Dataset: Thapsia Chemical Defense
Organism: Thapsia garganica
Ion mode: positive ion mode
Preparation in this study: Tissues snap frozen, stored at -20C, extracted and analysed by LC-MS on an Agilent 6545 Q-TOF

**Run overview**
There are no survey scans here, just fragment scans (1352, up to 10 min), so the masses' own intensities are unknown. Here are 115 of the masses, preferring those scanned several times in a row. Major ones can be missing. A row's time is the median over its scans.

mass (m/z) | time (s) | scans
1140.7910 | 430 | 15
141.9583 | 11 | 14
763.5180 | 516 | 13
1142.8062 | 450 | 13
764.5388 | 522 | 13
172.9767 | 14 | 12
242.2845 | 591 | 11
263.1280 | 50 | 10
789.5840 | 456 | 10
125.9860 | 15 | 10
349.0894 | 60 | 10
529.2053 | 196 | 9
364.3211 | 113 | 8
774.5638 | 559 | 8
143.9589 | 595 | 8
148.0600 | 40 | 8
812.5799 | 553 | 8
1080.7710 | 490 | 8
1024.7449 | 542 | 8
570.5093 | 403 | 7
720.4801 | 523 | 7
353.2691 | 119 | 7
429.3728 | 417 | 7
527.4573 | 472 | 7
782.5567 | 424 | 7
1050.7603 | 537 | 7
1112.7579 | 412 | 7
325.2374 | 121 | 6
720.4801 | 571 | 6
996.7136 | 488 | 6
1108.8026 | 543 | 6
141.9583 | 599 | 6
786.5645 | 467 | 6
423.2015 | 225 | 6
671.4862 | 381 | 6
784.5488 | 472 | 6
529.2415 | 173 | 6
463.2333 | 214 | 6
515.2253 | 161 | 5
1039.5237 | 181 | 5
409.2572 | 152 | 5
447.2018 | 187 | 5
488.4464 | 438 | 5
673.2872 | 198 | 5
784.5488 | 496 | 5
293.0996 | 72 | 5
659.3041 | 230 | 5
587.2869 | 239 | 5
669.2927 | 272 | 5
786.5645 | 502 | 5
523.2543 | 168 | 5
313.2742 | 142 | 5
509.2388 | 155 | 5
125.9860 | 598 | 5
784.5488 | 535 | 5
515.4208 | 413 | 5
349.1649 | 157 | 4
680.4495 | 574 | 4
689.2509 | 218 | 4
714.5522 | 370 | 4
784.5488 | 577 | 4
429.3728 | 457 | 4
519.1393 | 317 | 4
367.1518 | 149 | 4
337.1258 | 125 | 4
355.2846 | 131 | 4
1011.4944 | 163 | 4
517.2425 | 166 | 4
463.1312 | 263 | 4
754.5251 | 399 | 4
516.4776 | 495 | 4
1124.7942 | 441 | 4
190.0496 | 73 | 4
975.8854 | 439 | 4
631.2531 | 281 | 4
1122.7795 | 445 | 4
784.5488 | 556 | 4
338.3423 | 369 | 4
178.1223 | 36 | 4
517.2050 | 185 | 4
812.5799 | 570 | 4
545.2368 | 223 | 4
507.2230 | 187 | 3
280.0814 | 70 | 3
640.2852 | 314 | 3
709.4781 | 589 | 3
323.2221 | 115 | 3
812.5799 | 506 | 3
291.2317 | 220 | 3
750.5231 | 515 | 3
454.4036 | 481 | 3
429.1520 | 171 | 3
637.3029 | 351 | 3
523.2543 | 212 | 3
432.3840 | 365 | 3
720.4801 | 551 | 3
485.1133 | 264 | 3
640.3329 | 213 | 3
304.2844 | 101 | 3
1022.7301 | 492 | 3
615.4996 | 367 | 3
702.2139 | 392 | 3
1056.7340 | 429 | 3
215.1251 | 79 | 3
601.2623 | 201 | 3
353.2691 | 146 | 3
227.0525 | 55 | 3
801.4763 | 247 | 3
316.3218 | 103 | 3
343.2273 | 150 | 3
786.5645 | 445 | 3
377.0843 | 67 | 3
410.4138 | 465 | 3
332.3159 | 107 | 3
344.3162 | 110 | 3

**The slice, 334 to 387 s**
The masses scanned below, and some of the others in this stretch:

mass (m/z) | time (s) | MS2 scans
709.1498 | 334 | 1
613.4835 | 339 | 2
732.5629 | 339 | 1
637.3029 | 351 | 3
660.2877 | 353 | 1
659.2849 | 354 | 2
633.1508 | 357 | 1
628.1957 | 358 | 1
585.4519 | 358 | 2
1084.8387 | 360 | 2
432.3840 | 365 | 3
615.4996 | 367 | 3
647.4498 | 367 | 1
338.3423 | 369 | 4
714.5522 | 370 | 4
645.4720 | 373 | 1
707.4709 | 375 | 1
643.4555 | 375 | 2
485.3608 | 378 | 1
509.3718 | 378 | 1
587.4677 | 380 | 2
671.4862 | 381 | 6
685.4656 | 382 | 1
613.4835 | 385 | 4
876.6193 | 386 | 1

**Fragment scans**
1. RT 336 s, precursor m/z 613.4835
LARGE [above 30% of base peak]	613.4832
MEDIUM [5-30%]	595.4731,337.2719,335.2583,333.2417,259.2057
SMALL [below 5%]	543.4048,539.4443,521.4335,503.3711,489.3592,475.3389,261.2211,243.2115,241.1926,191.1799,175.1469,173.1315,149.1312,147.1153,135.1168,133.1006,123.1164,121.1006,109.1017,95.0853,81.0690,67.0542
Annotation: Ion formula probably C39H65O5+.
Assigned peaks: 613.4832 C39H65O5+ (precursor) | 595.4731 C39H63O4+ (H2O lost) | 543.4048 C34H55O5+ (C5H10 lost) | 539.4443 C36H59O3+ (C3H6O2 lost) | 521.4335 C36H57O2+ (C3H8O3 lost) | 503.3711 C31H51O5+ | 489.3592 C30H49O5+ | 475.3389 C29H47O5+ | 337.2719 C21H37O3+ | 335.2583 C21H35O3+ | 333.2417 C21H33O3+ | 261.2211 C18H29O+ | 259.2057 C18H27O+ | 243.2115 C18H27+ | 241.1926 C18H25+ | 191.1799 C14H23+ | 175.1469 C13H19+ | 173.1315 C13H17+ | 149.1312 C11H17+ | 147.1153 C11H15+ | 135.1168 C10H15+ | 133.1006 C10H13+ | 123.1164 C9H15+ | 121.1006 C9H13+ | 109.1017 C8H13+ | 95.0853 C7H11+ | 81.0690 C6H9+ | 67.0542 C5H7+

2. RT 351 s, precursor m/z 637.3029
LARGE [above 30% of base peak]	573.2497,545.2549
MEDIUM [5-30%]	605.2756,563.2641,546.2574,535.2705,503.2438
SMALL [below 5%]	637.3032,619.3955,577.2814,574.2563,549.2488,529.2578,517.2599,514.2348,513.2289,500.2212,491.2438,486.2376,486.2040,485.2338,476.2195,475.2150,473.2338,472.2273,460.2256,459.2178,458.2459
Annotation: C37H41N4O6+; most likely C37H40N4O6 as [M+H]+. No structure assigned. Confidence 0.97. Likely class: Tetrapyrroles and derivatives.
Assigned peaks: 637.3032 C37H41N4O6+ (precursor) | 605.2756 C36H37N4O5+ (CH4O lost) | 573.2497 C35H33N4O4+ | 563.2641 C34H35N4O4+ (C3H6O2 lost) | 545.2549 C34H33N4O3+ (C3H8O3 lost) | 535.2705 C33H35N4O3+
Chance of each structure for C37H40N4O6 [M+H]+: 26% C=Cc1c(C)c2cc3nc(c(CC(=O)OC)c4nc(cc5[nH]c(cc1[nH]2)c(C)c5CC)C(C)=C4C(=O)OC)C(=CCC(=O)OC)C3C | 3% C=Cc1c(C)c2cc3nc(c(CCC(=O)OC)c4nc(cc5[nH]c(cc1[nH]2)c(C)c5CC)C(C)=C4C(=O)OC)C(CCC(=O)O)=C3C | 71% other

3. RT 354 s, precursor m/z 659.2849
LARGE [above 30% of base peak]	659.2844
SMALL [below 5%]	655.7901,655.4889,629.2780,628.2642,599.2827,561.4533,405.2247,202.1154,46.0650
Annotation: Appears at about the same time as scan 2, and together they fit one molecule, C37H40N4O6, as [M+H]+ there and [M+Na]+ here. The ion is then C37H40N4NaO6+.
Assigned peaks: 659.2844 C37H40N4NaO6+ (precursor) | 628.2642 C36H37N4NaO5+• | 202.1154 C6H17N3NaO3+ | 46.0650 C2H8N+
Chance of each structure for C37H40N4O6 [M+Na]+: 12% C=CC1=C(C)C2=CC3=NC(=C(CC(=O)OC)C4=NC(=CC5=NC(=CC1=N2)C(C)=C5CC)C(C)=C4C(=O)OC)C(CCC(=O)OC)C3C | 12% C=Cc1c2[nH]c(c1C)C=C1NC(=C3c4[nH]c(c(C)c4C(=O)C3C(=O)OC)C=c3[nH]c(c(C=O)c3CC)=C2)C(CCC(=O)OCC)C1C | 76% other

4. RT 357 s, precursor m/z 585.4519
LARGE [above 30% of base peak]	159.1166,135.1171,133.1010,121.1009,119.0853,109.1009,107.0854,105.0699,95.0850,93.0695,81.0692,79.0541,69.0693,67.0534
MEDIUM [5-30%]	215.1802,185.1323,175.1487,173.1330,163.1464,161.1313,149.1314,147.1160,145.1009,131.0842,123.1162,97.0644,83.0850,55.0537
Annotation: The ion is C37H61O5+. Confidence 0.96.
Assigned peaks: 215.1802 C16H23+ | 185.1323 C14H17+ | 175.1487 C13H19+ | 173.1330 C13H17+ | 163.1464 C12H19+ | 161.1313 C12H17+ | 159.1166 C12H15+ | 149.1314 C11H17+ | 147.1160 C11H15+ | 145.1009 C11H13+ | 135.1171 C10H15+ | 133.1010 C10H13+ | 131.0842 C10H11+ | 123.1162 C9H15+ | 121.1009 C9H13+ | 119.0853 C9H11+ | 109.1009 C8H13+ | 107.0854 C8H11+ | 105.0699 C8H9+ | 97.0644 C6H9O+ | 95.0850 C7H11+ | 93.0695 C7H9+ | 83.0850 C6H11+ | 81.0692 C6H9+ | 79.0541 C6H7+ | 69.0693 C5H9+ | 67.0534 C5H7+ | 55.0537 C4H7+

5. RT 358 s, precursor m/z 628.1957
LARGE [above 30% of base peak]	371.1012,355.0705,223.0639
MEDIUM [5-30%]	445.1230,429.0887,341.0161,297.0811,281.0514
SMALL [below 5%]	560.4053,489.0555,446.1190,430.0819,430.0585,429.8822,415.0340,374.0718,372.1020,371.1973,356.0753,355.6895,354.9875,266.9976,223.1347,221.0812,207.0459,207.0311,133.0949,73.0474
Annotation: Likely siloxane background ion. Confidence 0.95.

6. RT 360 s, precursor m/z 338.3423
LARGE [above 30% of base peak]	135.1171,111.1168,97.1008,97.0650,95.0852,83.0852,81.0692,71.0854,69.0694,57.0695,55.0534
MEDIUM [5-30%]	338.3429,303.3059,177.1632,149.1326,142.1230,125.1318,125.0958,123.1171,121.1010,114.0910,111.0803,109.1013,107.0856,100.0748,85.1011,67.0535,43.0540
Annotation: The ion is C22H44NO+. Confidence 1.00. Likely class: Fatty Acyls.
Assigned peaks: 338.3429 C22H44NO+ (precursor) | 177.1632 C13H21+ | 149.1326 C11H17+ | 142.1230 C8H16NO+ | 135.1171 C10H15+ | 125.1318 C9H17+ | 125.0958 C8H13O+ | 123.1171 C9H15+ | 121.1010 C9H13+ | 114.0910 C6H12NO+ | 111.1168 C8H15+ | 111.0803 C7H11O+ | 109.1013 C8H13+ | 107.0856 C8H11+ | 100.0748 C5H10NO+ | 97.1008 C7H13+ | 97.0650 C6H9O+ | 95.0852 C7H11+ | 85.1011 C6H13+ | 83.0852 C6H11+ | 81.0692 C6H9+ | 71.0854 C5H11+ | 69.0694 C5H9+ | 67.0535 C5H7+ | 57.0695 C4H9+ | 55.0534 C4H7+ | 43.0540 C3H7+

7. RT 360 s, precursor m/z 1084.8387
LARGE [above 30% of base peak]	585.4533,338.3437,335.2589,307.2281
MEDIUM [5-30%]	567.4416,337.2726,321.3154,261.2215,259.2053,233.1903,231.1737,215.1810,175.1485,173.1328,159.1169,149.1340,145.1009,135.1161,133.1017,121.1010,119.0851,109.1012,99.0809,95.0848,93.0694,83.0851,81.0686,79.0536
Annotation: Low-mass fragments fit 173.1328 C13H17+, 159.1169 C12H15+, 145.1009 C11H13+, 135.1161 C10H15+, 133.1017 C10H13+, 121.1010 C9H13+, 119.0851 C9H11+, 109.1012 C8H13+, 99.0809 C6H11O+, 95.0848 C7H11+, 93.0694 C7H9+, 83.0851 C6H11+, 79.0536 C6H7+.

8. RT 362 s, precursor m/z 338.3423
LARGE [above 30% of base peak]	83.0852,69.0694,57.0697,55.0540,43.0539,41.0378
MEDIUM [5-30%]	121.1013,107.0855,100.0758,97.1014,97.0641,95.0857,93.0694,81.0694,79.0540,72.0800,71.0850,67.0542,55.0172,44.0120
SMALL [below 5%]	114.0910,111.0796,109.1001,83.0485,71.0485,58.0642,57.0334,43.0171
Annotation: The ion is C22H44NO+. Confidence 1.00. Likely class: Fatty Acyls.
Assigned peaks: 121.1013 C9H13+ | 114.0910 C6H12NO+ | 111.0796 C7H11O+ | 109.1001 C8H13+ | 107.0855 C8H11+ | 100.0758 C5H10NO+ | 97.1014 C7H13+ | 97.0641 C6H9O+ | 95.0857 C7H11+ | 93.0694 C7H9+ | 83.0852 C6H11+ | 83.0485 C5H7O+ | 81.0694 C6H9+ | 79.0540 C6H7+ | 72.0800 C4H10N+ | 71.0850 C5H11+ | 69.0694 C5H9+ | 67.0542 C5H7+ | 58.0642 C3H8N+ | 57.0697 C4H9+ | 55.0540 C4H7+ | 55.0172 C3H3O+ | 44.0120 CH2NO+ | 43.0539 C3H7+ | 43.0171 C2H3O+ | 41.0378 C3H5+

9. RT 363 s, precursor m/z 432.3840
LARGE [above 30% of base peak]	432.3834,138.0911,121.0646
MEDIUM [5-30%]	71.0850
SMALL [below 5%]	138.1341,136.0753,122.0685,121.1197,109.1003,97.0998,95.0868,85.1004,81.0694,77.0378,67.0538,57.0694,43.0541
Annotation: Level 2: C28H49NO2 | [M+H]+ | c1cc(O)ccc1CCNC(=O)CCCCCCCCCCCCCCCCCCC Branching and double-bond position are not determined by this spectrum. Class: Benzenoids > Phenols.
Assigned peaks: 432.3834 C28H50NO2+ (precursor) | 138.0911 C8H12NO+ | 121.0646 C8H9O+ | 85.1004 C6H13+ | 81.0694 C6H9+ | 71.0850 C5H11+ | 67.0538 C5H7+ | 57.0694 C4H9+

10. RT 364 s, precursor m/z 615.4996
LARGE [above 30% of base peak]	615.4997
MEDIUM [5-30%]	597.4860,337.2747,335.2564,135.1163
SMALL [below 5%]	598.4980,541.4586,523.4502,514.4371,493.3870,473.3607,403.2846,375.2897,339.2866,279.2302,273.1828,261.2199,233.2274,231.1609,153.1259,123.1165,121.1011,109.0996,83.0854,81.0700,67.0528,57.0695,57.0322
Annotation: C39H67O5+; most likely C39H66O5 as [M+H]+. No structure assigned. Confidence 0.96. Likely class: Glycerolipids.
Assigned peaks: 615.4997 C39H67O5+ (precursor) | 597.4860 C39H65O4+ (H2O lost) | 541.4586 C36H61O3+ (C3H6O2 lost) | 523.4502 C36H59O2+ (C3H8O3 lost) | 514.4371 C34H58O3+• | 493.3870 C30H53O5+ | 473.3607 C30H49O4+ | 403.2846 C25H39O4+ | 375.2897 C24H39O3+ | 339.2866 C21H39O3+ | 337.2747 C21H37O3+ | 335.2564 C21H35O3+ | 279.2302 C18H31O2+ | 273.1828 C18H25O2+ | 261.2199 C18H29O+ | 153.1259 C10H17O+ | 135.1163 C10H15+ | 123.1165 C9H15+ | 121.1011 C9H13+ | 109.0996 C8H13+ | 83.0854 C6H11+ | 81.0700 C6H9+ | 67.0528 C5H7+ | 57.0695 C4H9+ | 57.0322 C3H5O+

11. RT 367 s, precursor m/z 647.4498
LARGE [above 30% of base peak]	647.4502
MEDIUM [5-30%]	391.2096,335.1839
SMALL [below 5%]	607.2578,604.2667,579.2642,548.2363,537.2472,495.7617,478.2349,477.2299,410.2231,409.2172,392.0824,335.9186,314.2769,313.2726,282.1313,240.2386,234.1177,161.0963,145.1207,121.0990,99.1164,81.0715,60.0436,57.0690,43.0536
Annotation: C36H64NaO8+; most likely C36H64O8 as [M+Na]+. No structure assigned. Confidence 0.73.
Assigned peaks: 647.4502 C36H64NaO8+ (precursor) | 391.2096 C20H32NaO6+ | 161.0963 C11H13O+ | 43.0536 C3H7+

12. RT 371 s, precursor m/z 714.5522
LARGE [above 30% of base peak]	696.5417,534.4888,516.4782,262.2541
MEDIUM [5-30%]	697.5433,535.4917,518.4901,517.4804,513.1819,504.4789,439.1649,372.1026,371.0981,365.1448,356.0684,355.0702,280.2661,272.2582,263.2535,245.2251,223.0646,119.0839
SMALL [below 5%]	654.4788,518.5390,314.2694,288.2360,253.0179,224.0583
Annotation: A weak lead: HexCer 34:2;O3, C40H75NO9, [M+H]+. Confidence 0.58.
Assigned peaks: 696.5417 C40H74NO8+ (H2O lost) | 534.4888 C34H64NO3+ | 518.4901 C34H64NO2+ | 516.4782 C34H62NO2+ | 504.4789 C33H62NO2+ | 314.2694 C18H36NO3+ | 272.2582 C16H34NO2+ | 245.2251 C18H29+ | 119.0839 C9H11+

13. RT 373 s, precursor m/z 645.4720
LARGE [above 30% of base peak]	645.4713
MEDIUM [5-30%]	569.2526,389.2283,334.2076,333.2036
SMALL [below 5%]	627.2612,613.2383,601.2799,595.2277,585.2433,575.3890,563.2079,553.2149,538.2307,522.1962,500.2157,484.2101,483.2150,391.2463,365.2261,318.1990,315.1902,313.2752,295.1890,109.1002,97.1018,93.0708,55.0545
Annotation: Ion formula probably C39H65O7+. Confidence 0.83.
Assigned peaks: 645.4713 C39H65O7+ (precursor) | 575.3890 C34H55O7+ (C5H10 lost) | 391.2463 C23H35O5+ | 389.2283 C23H33O5+ | 333.2036 C20H29O4+ | 295.1890 C17H27O4+ | 109.1002 C8H13+ | 97.1018 C7H13+ | 55.0545 C4H7+

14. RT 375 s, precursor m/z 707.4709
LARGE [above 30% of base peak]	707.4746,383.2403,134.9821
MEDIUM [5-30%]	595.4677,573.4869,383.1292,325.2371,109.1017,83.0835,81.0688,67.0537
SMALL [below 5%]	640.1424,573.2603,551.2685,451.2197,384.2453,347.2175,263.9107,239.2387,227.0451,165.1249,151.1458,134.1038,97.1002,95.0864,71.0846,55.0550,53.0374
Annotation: Low-mass fragments fit 109.1017 C8H13+, 97.1002 C7H13+, 71.0846 C5H11+, 67.0537 C5H7+.

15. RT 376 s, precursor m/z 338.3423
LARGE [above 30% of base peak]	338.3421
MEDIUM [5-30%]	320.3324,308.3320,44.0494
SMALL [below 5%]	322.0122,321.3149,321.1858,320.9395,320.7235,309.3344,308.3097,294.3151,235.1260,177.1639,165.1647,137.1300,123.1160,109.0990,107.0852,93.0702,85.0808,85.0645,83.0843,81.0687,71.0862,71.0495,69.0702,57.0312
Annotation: C22H44NO+; most likely C22H43NO as [M+H]+. No structure assigned. Confidence 0.92.
Assigned peaks: 338.3421 C22H44NO+ (precursor) | 321.3149 C22H41O+ (NH3 lost) | 308.3320 C21H42N+ (CH2O lost) | 294.3151 C20H40N+ (C2H4O lost) | 177.1639 C13H21+ | 123.1160 C9H15+ | 107.0852 C8H11+ | 93.0702 C7H9+ | 85.0645 C5H9O+ | 83.0843 C6H11+ | 81.0687 C6H9+ | 71.0862 C5H11+ | 71.0495 C4H7O+ | 69.0702 C5H9+ | 44.0494 C2H6N+

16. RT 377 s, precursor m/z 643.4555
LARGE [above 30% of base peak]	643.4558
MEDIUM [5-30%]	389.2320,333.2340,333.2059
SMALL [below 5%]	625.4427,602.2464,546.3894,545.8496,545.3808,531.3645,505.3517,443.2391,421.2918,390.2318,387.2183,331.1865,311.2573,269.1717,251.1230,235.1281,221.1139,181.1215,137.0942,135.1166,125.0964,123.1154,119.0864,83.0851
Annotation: Neutral losses: H2O to 625.4427. Low-mass fragments fit 135.1166 C10H15+, 125.0964 C8H13O+, 83.0851 C6H11+.

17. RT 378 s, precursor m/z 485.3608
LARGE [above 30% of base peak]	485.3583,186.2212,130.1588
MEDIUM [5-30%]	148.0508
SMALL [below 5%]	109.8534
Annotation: Ion formula probably C29H50NaO4+. This ion alone may not settle the call. Some main peaks are unassigned, so the spectrum may be mixed.

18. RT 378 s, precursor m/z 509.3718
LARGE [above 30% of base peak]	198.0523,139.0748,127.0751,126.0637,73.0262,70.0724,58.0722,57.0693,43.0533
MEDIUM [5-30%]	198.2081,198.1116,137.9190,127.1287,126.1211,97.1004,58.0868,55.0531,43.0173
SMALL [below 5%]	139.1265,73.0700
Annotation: C30H50N2NaO3+; most likely C30H50N2O3 as [M+Na]+. No structure assigned. This ion alone may not settle the call. Confidence 0.87.
Assigned peaks: 198.1116 C10H16NO3+ | 198.0523 C10H9NNaO2+ | 139.0748 C8H11O2+ | 127.0751 C7H11O2+ | 97.1004 C7H13+ | 57.0693 C4H9+ | 55.0531 C4H7+ | 43.0533 C3H7+ | 43.0173 C2H3O+

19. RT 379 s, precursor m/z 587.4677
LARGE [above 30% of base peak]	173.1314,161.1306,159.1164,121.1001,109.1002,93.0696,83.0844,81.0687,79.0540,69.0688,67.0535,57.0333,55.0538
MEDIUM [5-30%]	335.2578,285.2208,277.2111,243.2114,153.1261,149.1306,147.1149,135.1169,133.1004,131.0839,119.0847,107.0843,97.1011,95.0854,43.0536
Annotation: Ion formula probably C37H63O5+. Confidence 0.90.
Assigned peaks: 335.2578 C21H35O3+ | 285.2208 C20H29O+ | 243.2114 C18H27+ | 173.1314 C13H17+ | 159.1164 C12H15+ | 153.1261 C10H17O+ | 135.1169 C10H15+ | 133.1004 C10H13+ | 131.0839 C10H11+ | 121.1001 C9H13+ | 119.0847 C9H11+ | 109.1002 C8H13+ | 107.0843 C8H11+ | 97.1011 C7H13+ | 95.0854 C7H11+ | 93.0696 C7H9+ | 83.0844 C6H11+ | 81.0687 C6H9+ | 79.0540 C6H7+ | 69.0688 C5H9+ | 67.0535 C5H7+ | 57.0333 C3H5O+ | 55.0538 C4H7+ | 43.0536 C3H7+

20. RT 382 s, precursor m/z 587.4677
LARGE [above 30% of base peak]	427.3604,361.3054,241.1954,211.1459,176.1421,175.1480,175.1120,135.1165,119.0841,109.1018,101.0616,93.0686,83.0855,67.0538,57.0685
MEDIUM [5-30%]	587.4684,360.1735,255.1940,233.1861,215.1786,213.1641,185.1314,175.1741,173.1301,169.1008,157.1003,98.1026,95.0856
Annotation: Ion formula probably C37H63O5+. Confidence 0.68.
Assigned peaks: 587.4684 C37H63O5+ (precursor) | 255.1940 C15H27O3+ | 241.1954 C18H25+ | 215.1786 C16H23+ | 213.1641 C16H21+ | 211.1459 C16H19+ | 185.1314 C14H17+ | 175.1480 C13H19+ | 175.1120 C12H15O+ | 169.1008 C13H13+ | 157.1003 C12H13+ | 135.1165 C10H15+ | 119.0841 C9H11+ | 109.1018 C8H13+ | 95.0856 C7H11+ | 93.0686 C7H9+ | 83.0855 C6H11+ | 67.0538 C5H7+ | 57.0685 C4H9+

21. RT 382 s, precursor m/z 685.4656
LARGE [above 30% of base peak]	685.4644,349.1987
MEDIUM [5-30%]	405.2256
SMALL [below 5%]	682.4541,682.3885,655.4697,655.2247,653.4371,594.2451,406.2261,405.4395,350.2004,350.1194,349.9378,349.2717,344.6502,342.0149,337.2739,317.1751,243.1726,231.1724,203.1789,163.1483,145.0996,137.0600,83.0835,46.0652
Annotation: Low-mass fragments fit 163.1483 C12H19+. Formula candidates: C41H65O8+, score 0.34.

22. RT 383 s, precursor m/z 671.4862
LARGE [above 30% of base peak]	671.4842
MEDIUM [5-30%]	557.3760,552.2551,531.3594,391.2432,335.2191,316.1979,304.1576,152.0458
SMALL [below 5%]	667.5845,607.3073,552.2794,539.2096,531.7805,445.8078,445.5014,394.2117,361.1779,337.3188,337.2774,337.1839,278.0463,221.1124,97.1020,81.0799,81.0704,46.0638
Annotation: Ion formula probably C39H68NaO7+. This scan alone may not settle the call. Confidence 0.70.
Assigned peaks: 671.4842 C39H68NaO7+ (precursor) | 557.3760 C32H54NaO6+ | 391.2432 C21H36NaO5+ | 316.1979 C18H29NaO3+• | 221.1124 C11H18NaO3+ | 152.0458 C8H8O3+• | 97.1020 C7H13+ | 81.0704 C6H9+
Chance of each structure for C39H68O7 [M+Na]+: 16% Uvaricin, CCCCCCCCCCC(OC(C)=O)C1CCC(C2CCC(C(O)CCCCCCCCCCCCC3=CC(C)OC3=O)O2)O1 | 3% CCCCCCCCCCCCC(OC(C)=O)C1CCC(C(CCCCCCCCCCCCC2=CC(C)OC2=O)OC(C)=O)O1 | 3% CCCCCCCCCCC(OC(C)=O)C1CCC(C2CCC(C(O)CCCCCCCCCCCCC3C=C(C)OC3=O)O2)O1 | 78% other

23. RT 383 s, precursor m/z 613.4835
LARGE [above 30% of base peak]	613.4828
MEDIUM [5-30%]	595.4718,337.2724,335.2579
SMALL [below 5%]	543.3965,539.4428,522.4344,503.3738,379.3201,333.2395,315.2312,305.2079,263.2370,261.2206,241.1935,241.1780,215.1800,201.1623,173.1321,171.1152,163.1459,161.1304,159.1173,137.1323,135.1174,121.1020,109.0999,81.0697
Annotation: Ion formula probably C39H65O5+.
Assigned peaks: 613.4828 C39H65O5+ (precursor) | 595.4718 C39H63O4+ (H2O lost) | 539.4428 C36H59O3+ (C3H6O2 lost) | 503.3738 C31H51O5+ | 379.3201 C24H43O3+ | 337.2724 C21H37O3+ | 335.2579 C21H35O3+ | 333.2395 C21H33O3+ | 315.2312 C21H31O2+ | 305.2079 C19H29O3+ | 263.2370 C18H31O+ | 261.2206 C18H29O+ | 241.1935 C18H25+ | 241.1780 C14H25O3+ | 215.1800 C16H23+ | 201.1623 C15H21+ | 173.1321 C13H17+ | 171.1152 C13H15+ | 159.1173 C12H15+ | 137.1323 C10H17+ | 135.1174 C10H15+ | 109.0999 C8H13+ | 81.0697 C6H9+

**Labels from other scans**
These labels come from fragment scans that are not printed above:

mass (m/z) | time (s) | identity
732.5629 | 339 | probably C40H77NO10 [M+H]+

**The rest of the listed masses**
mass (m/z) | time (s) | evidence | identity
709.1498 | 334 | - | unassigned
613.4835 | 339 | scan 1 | tentatively C39H65O5+
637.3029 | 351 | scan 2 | probably C37H40N4O6 [M+H]+
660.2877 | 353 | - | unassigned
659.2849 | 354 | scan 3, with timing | probably [M+Na]+ of the molecule that gives 637.3029 (C37H40N4O6)
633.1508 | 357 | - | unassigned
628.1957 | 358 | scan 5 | probably a siloxane background ion
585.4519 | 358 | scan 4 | C37H61O5+
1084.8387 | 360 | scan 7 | unassigned
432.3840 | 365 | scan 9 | putatively CCCCCCCCCCCCCCCCCCCC(=O)NCCc1ccc(O)cc1 or an isomer, C28H49NO2 [M+H]+
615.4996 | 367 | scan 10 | probably C39H66O5 [M+H]+
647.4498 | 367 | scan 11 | probably C36H64O8 [M+Na]+
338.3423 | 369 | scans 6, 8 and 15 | probably C22H43NO [M+H]+
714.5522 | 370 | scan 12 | tentatively HexCer 34:2;O3, C40H75NO9 [M+H]+
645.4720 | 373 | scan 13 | tentatively C39H65O7+
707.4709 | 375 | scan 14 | unassigned
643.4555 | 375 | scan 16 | unassigned
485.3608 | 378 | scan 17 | tentatively C29H50NaO4+ (the spectrum may be mixed)
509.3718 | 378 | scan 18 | probably C30H50N2O3 [M+Na]+
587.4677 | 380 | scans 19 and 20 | tentatively C37H63O5+
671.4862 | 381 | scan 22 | tentatively C39H68NaO7+
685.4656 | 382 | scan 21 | unassigned
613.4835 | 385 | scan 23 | tentatively C39H65O5+
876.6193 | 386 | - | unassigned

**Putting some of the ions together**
- At 351 s, 2 masses probably come from one molecule, C37H40N4O6: 637.3029 [M+H]+ and 659.2849 [M+Na]+.